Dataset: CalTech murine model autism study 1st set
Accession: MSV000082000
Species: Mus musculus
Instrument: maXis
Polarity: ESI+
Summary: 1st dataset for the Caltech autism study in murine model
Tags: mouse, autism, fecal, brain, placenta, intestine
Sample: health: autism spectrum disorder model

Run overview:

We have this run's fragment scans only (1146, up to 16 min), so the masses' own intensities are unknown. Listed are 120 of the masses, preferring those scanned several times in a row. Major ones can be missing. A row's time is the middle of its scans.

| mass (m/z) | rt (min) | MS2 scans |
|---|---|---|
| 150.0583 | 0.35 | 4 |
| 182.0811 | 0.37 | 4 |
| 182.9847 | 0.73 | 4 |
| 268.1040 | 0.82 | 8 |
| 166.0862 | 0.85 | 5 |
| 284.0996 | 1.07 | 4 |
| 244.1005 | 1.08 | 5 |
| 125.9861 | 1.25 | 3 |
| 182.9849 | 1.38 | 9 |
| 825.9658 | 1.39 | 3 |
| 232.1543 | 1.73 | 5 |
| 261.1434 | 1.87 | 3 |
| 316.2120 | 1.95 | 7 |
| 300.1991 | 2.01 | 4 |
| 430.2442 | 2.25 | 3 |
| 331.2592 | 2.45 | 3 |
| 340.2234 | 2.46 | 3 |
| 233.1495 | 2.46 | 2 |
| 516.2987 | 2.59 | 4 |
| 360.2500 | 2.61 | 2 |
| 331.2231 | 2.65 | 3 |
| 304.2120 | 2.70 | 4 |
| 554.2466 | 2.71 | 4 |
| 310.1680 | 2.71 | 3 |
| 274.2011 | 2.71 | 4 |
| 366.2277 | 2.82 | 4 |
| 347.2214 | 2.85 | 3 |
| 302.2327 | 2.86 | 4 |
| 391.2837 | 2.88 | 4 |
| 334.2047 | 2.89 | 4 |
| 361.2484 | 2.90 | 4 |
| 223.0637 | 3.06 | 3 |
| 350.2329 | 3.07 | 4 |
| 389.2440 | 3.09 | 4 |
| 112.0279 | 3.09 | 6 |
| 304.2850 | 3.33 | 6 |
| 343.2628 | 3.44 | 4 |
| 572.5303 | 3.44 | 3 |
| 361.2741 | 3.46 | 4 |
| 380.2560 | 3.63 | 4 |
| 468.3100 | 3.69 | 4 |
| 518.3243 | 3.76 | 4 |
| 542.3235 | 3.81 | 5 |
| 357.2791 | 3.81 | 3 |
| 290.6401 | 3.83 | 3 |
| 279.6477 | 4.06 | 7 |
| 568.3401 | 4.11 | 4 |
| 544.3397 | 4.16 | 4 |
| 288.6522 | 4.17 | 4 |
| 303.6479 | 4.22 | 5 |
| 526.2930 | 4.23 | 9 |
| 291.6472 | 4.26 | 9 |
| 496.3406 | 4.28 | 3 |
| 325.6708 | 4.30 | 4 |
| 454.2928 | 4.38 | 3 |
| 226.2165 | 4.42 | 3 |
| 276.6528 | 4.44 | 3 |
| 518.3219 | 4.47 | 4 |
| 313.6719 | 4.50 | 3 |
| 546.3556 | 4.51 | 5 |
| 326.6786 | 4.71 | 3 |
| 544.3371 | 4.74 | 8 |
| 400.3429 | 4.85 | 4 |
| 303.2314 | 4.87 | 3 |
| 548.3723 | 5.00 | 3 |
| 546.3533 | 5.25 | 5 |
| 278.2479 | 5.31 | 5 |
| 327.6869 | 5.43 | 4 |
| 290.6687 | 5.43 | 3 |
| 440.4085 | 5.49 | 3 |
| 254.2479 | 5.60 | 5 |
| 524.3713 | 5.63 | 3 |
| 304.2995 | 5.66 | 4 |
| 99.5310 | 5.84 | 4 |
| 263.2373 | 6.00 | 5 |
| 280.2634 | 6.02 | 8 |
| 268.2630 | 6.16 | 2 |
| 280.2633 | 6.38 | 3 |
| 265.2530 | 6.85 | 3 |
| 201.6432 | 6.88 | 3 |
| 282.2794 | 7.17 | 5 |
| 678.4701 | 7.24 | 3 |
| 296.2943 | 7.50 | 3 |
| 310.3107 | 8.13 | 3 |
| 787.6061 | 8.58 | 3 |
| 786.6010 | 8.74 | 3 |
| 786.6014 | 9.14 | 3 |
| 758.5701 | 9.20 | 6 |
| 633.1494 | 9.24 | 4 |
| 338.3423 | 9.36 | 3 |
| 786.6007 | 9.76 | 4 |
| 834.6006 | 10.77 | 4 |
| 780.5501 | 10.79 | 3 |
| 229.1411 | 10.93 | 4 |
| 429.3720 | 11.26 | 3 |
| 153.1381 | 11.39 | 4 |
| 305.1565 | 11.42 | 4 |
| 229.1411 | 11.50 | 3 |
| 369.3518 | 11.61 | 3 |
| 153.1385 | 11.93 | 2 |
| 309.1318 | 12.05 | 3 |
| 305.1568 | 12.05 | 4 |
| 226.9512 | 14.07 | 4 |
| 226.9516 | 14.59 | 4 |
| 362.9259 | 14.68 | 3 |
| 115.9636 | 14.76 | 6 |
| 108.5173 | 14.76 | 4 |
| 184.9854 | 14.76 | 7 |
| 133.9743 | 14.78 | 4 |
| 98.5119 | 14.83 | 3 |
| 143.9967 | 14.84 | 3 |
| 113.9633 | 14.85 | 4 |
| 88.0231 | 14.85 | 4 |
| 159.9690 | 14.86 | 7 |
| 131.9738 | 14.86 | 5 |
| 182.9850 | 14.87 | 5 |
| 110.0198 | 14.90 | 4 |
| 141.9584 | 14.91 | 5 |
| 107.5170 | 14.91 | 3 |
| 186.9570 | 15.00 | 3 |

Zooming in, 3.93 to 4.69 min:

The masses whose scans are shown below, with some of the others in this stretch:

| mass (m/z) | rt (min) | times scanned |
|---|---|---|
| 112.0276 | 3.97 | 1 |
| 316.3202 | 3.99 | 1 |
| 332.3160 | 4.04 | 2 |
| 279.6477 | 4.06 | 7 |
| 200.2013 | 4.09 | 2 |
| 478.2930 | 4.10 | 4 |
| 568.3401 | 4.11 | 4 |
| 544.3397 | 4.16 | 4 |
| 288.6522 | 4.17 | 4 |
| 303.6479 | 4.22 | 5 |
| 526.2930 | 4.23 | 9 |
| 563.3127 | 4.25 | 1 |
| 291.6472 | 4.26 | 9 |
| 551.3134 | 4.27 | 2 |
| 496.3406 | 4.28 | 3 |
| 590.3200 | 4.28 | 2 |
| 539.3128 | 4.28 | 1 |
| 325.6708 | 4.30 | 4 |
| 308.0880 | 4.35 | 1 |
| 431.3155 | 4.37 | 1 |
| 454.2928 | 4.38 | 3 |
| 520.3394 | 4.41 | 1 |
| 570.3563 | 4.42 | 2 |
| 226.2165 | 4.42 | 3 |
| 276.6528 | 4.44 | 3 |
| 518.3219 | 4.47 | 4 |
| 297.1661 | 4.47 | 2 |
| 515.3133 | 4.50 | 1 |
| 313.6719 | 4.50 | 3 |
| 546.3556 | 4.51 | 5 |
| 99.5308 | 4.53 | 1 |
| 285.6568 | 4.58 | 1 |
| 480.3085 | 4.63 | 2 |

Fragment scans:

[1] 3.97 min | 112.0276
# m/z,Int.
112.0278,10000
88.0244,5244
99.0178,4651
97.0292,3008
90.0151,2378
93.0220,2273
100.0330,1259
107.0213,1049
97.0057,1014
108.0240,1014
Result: By mass alone: 99.0178 C3H3N2O2+. Formula: undetermined. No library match.

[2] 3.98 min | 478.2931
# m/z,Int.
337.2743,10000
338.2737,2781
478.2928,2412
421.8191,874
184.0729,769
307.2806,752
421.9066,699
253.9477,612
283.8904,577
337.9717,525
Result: The ion is C23H45NO7P+. Estimated probability 0.99. Class: Glycerophospholipids.
Peak formulas, by exact mass:
- m/z 478.2928 C23H45NO7P+ precursor
- m/z 337.2743 C21H37O3+
- m/z 184.0729 C5H15NO4P+

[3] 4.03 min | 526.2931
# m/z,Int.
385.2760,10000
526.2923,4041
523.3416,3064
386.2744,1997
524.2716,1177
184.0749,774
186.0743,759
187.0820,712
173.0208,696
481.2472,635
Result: Ion formula probably C27H45NO7P+. Estimated probability 0.83. Class: Glycerophospholipids.
Peak formulas, by exact mass:
- m/z 526.2923 C27H45NO7P+ precursor
- m/z 186.0743 C8H12NO4+
- m/z 184.0749 C12H10NO+
- m/z 173.0208 C3H10O6P+

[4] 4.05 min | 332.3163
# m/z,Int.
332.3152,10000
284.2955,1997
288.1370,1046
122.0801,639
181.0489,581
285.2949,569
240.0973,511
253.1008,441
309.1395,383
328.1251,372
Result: Ion formula probably C19H42NO3+.

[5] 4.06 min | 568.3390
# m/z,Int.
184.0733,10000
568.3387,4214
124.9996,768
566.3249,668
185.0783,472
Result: The ion is C30H51NO7P+. Estimated probability 0.99. Class: Glycerophospholipids.
Peak formulas, by exact mass:
- m/z 568.3387 C30H51NO7P+ precursor
- m/z 184.0733 C5H15NO4P+
- m/z 124.9996 C2H6O4P+

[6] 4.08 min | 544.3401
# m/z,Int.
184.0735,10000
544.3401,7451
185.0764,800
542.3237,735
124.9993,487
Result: C28H51NO7P+; most likely C28H50NO7P as [M+H]+. No structure assigned. Estimated probability 0.97.
Peak formulas, by exact mass:
- m/z 544.3401 C28H51NO7P+ precursor
- m/z 184.0735 C5H15NO4P+
- m/z 124.9993 C2H6O4P+

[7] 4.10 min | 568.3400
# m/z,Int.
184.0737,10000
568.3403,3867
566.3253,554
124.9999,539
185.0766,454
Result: The ion is C30H51NO7P+. Estimated probability 0.99. Class: Glycerophospholipids.
Peak formulas, by exact mass:
- m/z 568.3403 C30H51NO7P+ precursor
- m/z 184.0737 C5H15NO4P+
- m/z 124.9999 C2H6O4P+

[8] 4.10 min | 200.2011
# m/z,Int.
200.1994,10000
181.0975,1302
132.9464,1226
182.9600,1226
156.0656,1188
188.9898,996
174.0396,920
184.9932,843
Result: Ion formula probably C12H26NO+.

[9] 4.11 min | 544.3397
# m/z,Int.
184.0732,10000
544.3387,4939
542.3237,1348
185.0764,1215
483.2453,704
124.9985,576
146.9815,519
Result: C28H51NO7P+; most likely C28H50NO7P as [M+H]+. No structure assigned. Estimated probability 0.94. Class: Glycerophospholipids.
Peak formulas, by exact mass:
- m/z 544.3387 C28H51NO7P+ precursor
- m/z 184.0732 C5H15NO4P+
- m/z 124.9985 C2H6O4P+

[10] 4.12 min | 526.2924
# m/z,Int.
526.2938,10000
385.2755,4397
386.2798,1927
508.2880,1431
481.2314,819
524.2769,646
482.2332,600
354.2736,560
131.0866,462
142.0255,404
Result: The ion is C27H45NO7P+. Estimated probability 0.96. Class: Glycerophospholipids.
Peak formulas, by exact mass:
- m/z 526.2938 C27H45NO7P+ precursor
- m/z 481.2314 C25H38O7P+ loss of C2H7N
- m/z 385.2755 C25H37O3+
- m/z 142.0255 C2H9NO4P+

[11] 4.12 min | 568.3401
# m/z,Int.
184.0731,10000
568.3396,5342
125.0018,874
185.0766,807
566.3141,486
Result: The ion is C30H51NO7P+. Estimated probability 0.99. Class: Glycerophospholipids.
Peak formulas, by exact mass:
- m/z 568.3396 C30H51NO7P+ precursor
- m/z 184.0731 C5H15NO4P+

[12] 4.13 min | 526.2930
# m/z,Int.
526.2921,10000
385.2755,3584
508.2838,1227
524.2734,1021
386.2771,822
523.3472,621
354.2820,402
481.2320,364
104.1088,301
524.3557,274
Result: [M+H]+ of LPE 22:6, C27H44NO7P (rule-based lipid annotation). The chain is known only by its carbons and double bonds.
Peak formulas, by exact mass:
- m/z 526.2921 C27H45NO7P+ precursor
- m/z 508.2838 C27H43NO6P+ loss of H2O
- m/z 481.2320 C25H38O7P+ loss of C2H7N
- m/z 385.2755 C25H37O3+

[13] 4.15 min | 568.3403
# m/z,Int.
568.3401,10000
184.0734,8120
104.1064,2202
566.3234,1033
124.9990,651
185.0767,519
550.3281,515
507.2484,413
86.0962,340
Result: Fragments are those of a lysophosphatidylcholine. Mass fits LPC 22:6, C30H50NO7P, as [M+H]+.
Peak formulas, by exact mass:
- m/z 568.3401 C30H51NO7P+ precursor
- m/z 550.3281 C30H49NO6P+ loss of H2O
- m/z 184.0734 C5H15NO4P+
- m/z 124.9990 C2H6O4P+
- m/z 104.1064 C5H14NO+
- m/z 86.0962 C5H12N+

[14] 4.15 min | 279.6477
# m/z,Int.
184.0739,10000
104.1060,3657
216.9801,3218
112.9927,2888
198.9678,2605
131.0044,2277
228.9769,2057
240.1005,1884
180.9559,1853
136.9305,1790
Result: Formula: undetermined. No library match.

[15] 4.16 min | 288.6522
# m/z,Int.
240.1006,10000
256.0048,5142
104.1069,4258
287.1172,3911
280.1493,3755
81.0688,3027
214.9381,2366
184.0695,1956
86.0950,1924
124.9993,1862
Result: Formula: undetermined. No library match.

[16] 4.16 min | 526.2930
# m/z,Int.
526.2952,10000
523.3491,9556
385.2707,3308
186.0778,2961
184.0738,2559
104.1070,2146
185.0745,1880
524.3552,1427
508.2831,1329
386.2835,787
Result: Ion formula probably C27H45NO7P+.

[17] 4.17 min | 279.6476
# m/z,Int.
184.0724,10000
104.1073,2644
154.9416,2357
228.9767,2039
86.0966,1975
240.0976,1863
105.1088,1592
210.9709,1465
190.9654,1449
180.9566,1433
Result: Formula: undetermined. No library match.

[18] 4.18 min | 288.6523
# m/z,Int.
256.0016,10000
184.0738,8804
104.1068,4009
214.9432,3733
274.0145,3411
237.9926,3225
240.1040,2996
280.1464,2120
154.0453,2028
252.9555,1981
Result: Formula: undetermined. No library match.

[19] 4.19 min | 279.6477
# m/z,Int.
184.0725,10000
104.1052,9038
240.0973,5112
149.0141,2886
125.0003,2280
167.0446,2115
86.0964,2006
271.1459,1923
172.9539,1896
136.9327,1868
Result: Formula: undetermined. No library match.

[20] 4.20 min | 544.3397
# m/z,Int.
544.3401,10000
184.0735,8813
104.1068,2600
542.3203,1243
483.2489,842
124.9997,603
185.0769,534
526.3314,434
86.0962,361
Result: Fragments are those of a lysophosphatidylcholine. Mass fits LPC 20:4, C28H50NO7P, as [M+H]+.
Peak formulas, by exact mass:
- m/z 544.3401 C28H51NO7P+ precursor
- m/z 526.3314 C28H49NO6P+ loss of H2O
- m/z 184.0735 C5H15NO4P+
- m/z 124.9997 C2H6O4P+
- m/z 104.1068 C5H14NO+
- m/z 86.0962 C5H12N+

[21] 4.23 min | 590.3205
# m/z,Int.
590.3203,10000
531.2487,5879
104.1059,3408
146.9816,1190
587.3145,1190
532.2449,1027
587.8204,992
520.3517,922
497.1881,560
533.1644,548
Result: Likely the lipid LPC 22:6 (C30H50NO7P, [M+Na]+). Estimated probability 0.78.
Peak formulas, by exact mass:
- m/z 532.2449 C26H40NNaO7P+ loss of C4H10
- m/z 531.2487 C27H41NaO7P+ loss of C3H9N
- m/z 146.9816 C2H5NaO4P+
- m/z 104.1059 C5H14NO+

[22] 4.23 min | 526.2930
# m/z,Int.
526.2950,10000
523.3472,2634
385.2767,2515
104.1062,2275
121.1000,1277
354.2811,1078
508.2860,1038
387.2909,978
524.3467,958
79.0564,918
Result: The ion is C27H45NO7P+. A better scan would help confirm this.

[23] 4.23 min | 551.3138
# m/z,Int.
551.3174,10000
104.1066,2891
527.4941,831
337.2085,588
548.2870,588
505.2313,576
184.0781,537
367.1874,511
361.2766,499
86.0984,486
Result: By mass alone: 104.1066 C5H14NO+. Often a marker: 104.1066 (choline); isomers are possible. Formula: undetermined. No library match.

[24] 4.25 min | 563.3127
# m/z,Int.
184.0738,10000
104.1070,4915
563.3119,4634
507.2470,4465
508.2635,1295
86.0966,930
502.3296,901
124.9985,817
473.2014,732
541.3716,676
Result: Mass differences fit C4H8 to 507.2470. By mass alone: 104.1070 C5H14NO+, 86.0966 C5H12N+. Often a marker: 104.1070 (choline); isomers are possible. Formula: undetermined. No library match.

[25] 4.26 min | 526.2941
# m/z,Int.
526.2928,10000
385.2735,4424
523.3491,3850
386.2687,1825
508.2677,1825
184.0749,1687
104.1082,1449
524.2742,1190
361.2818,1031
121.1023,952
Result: The ion is C27H45NO7P+. A better scan would help confirm this.

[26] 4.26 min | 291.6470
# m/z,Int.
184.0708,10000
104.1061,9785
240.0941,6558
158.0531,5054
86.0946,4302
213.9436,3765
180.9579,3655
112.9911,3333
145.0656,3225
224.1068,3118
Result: Formula: undetermined. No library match.

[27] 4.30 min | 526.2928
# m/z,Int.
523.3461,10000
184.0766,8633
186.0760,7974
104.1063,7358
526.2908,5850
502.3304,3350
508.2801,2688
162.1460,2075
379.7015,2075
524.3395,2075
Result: The ion is C27H45NO7P+. A better scan would help confirm this.

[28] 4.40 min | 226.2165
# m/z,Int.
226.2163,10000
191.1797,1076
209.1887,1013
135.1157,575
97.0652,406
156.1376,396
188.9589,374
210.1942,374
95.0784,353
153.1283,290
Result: Tentatively the lipid FA 14:1 amide (C14H27NO, [M+H]+).

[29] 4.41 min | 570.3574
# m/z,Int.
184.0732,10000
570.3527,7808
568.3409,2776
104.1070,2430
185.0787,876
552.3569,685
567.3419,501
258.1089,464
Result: C30H53NO7P+; most likely C30H52NO7P as [M+H]+. No structure assigned. Estimated probability 0.89. Class: Glycerophospholipids.
Peak formulas, by exact mass:
- m/z 570.3527 C30H53NO7P+ precursor
- m/z 258.1089 C8H21NO6P+
- m/z 184.0732 C5H15NO4P+
- m/z 104.1070 C5H14NO+

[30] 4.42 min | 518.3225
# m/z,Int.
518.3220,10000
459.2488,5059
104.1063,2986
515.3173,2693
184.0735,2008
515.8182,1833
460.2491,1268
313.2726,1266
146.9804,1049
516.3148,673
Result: Likely the lipid LPC 16:0 (C24H50NO7P, [M+Na]+). Estimated probability 0.88.
Peak formulas, by exact mass:
- m/z 459.2488 C21H41NaO7P+ loss of C3H9N
- m/z 313.2726 C19H37O3+
- m/z 146.9804 C2H5NaO4P+
- m/z 104.1063 C5H14NO+

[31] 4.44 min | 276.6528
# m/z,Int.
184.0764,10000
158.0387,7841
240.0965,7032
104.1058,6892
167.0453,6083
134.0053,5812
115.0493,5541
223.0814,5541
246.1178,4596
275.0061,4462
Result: Formula: undetermined. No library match.

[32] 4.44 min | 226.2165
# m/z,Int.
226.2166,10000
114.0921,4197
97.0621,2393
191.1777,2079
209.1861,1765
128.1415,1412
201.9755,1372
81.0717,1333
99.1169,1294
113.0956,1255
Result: The ion is C14H28NO+.

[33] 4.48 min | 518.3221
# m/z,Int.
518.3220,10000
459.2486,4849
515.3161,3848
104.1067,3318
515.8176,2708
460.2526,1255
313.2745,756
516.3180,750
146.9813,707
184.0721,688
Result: Likely the lipid LPC 16:0 (C24H50NO7P, [M+Na]+). Estimated probability 0.89.
Peak formulas, by exact mass:
- m/z 518.3220 C24H50NNaO7P+ precursor
- m/z 459.2486 C21H41NaO7P+ loss of C3H9N
- m/z 313.2745 C19H37O3+
- m/z 146.9813 C2H5NaO4P+
- m/z 104.1067 C5H14NO+

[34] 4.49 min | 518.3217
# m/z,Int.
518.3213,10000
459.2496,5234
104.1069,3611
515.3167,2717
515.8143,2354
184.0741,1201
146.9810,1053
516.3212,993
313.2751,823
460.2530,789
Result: Likely the lipid LPC 16:0 (C24H50NO7P, [M+Na]+). Estimated probability 0.89.
Peak formulas, by exact mass:
- m/z 518.3213 C24H50NNaO7P+ precursor
- m/z 459.2496 C21H41NaO7P+ loss of C3H9N
- m/z 146.9810 C2H5NaO4P+
- m/z 104.1069 C5H14NO+

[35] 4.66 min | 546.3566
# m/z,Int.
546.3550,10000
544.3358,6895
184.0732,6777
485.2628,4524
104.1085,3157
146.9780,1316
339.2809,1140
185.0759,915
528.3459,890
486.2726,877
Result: C28H53NO7P+; most likely C28H52NO7P as [M+H]+. No structure assigned.

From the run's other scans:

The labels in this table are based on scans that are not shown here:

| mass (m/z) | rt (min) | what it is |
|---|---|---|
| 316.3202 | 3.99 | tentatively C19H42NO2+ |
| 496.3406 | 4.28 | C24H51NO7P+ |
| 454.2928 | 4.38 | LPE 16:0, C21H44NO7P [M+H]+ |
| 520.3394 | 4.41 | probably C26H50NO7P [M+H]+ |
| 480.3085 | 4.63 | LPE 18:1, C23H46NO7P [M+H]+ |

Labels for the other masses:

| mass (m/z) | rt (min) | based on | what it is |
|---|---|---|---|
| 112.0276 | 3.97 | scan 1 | not assigned |
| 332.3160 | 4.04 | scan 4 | tentatively C19H42NO3+ |
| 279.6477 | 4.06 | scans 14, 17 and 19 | not assigned |
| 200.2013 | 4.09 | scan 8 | tentatively C12H26NO+ |
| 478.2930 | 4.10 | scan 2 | C23H45NO7P+ |
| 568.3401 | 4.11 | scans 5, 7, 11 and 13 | LPC 22:6, C30H50NO7P [M+H]+ |
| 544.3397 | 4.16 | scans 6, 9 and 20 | LPC 20:4, C28H50NO7P [M+H]+ |
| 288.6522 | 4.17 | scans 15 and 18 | not assigned |
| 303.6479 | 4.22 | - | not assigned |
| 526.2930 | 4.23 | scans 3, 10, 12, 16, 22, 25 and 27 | LPE 22:6, C27H44NO7P [M+H]+ |
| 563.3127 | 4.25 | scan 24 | not assigned |
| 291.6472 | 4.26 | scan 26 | not assigned |
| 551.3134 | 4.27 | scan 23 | not assigned |
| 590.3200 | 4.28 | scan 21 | likely LPC 22:6, C30H50NO7P [M+Na]+ |
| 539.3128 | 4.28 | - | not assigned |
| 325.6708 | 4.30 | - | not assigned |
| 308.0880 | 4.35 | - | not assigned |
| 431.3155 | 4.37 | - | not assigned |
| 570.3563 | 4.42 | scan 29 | probably C30H52NO7P [M+H]+ |
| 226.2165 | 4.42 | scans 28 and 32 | tentatively FA 14:1 amide, C14H27NO [M+H]+ |
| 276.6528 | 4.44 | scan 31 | not assigned |
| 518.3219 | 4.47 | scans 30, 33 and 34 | likely LPC 16:0, C24H50NO7P [M+Na]+ |
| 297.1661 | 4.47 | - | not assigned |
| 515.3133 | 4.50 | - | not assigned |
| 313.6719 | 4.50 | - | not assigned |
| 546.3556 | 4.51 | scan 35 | probably C28H52NO7P [M+H]+ |
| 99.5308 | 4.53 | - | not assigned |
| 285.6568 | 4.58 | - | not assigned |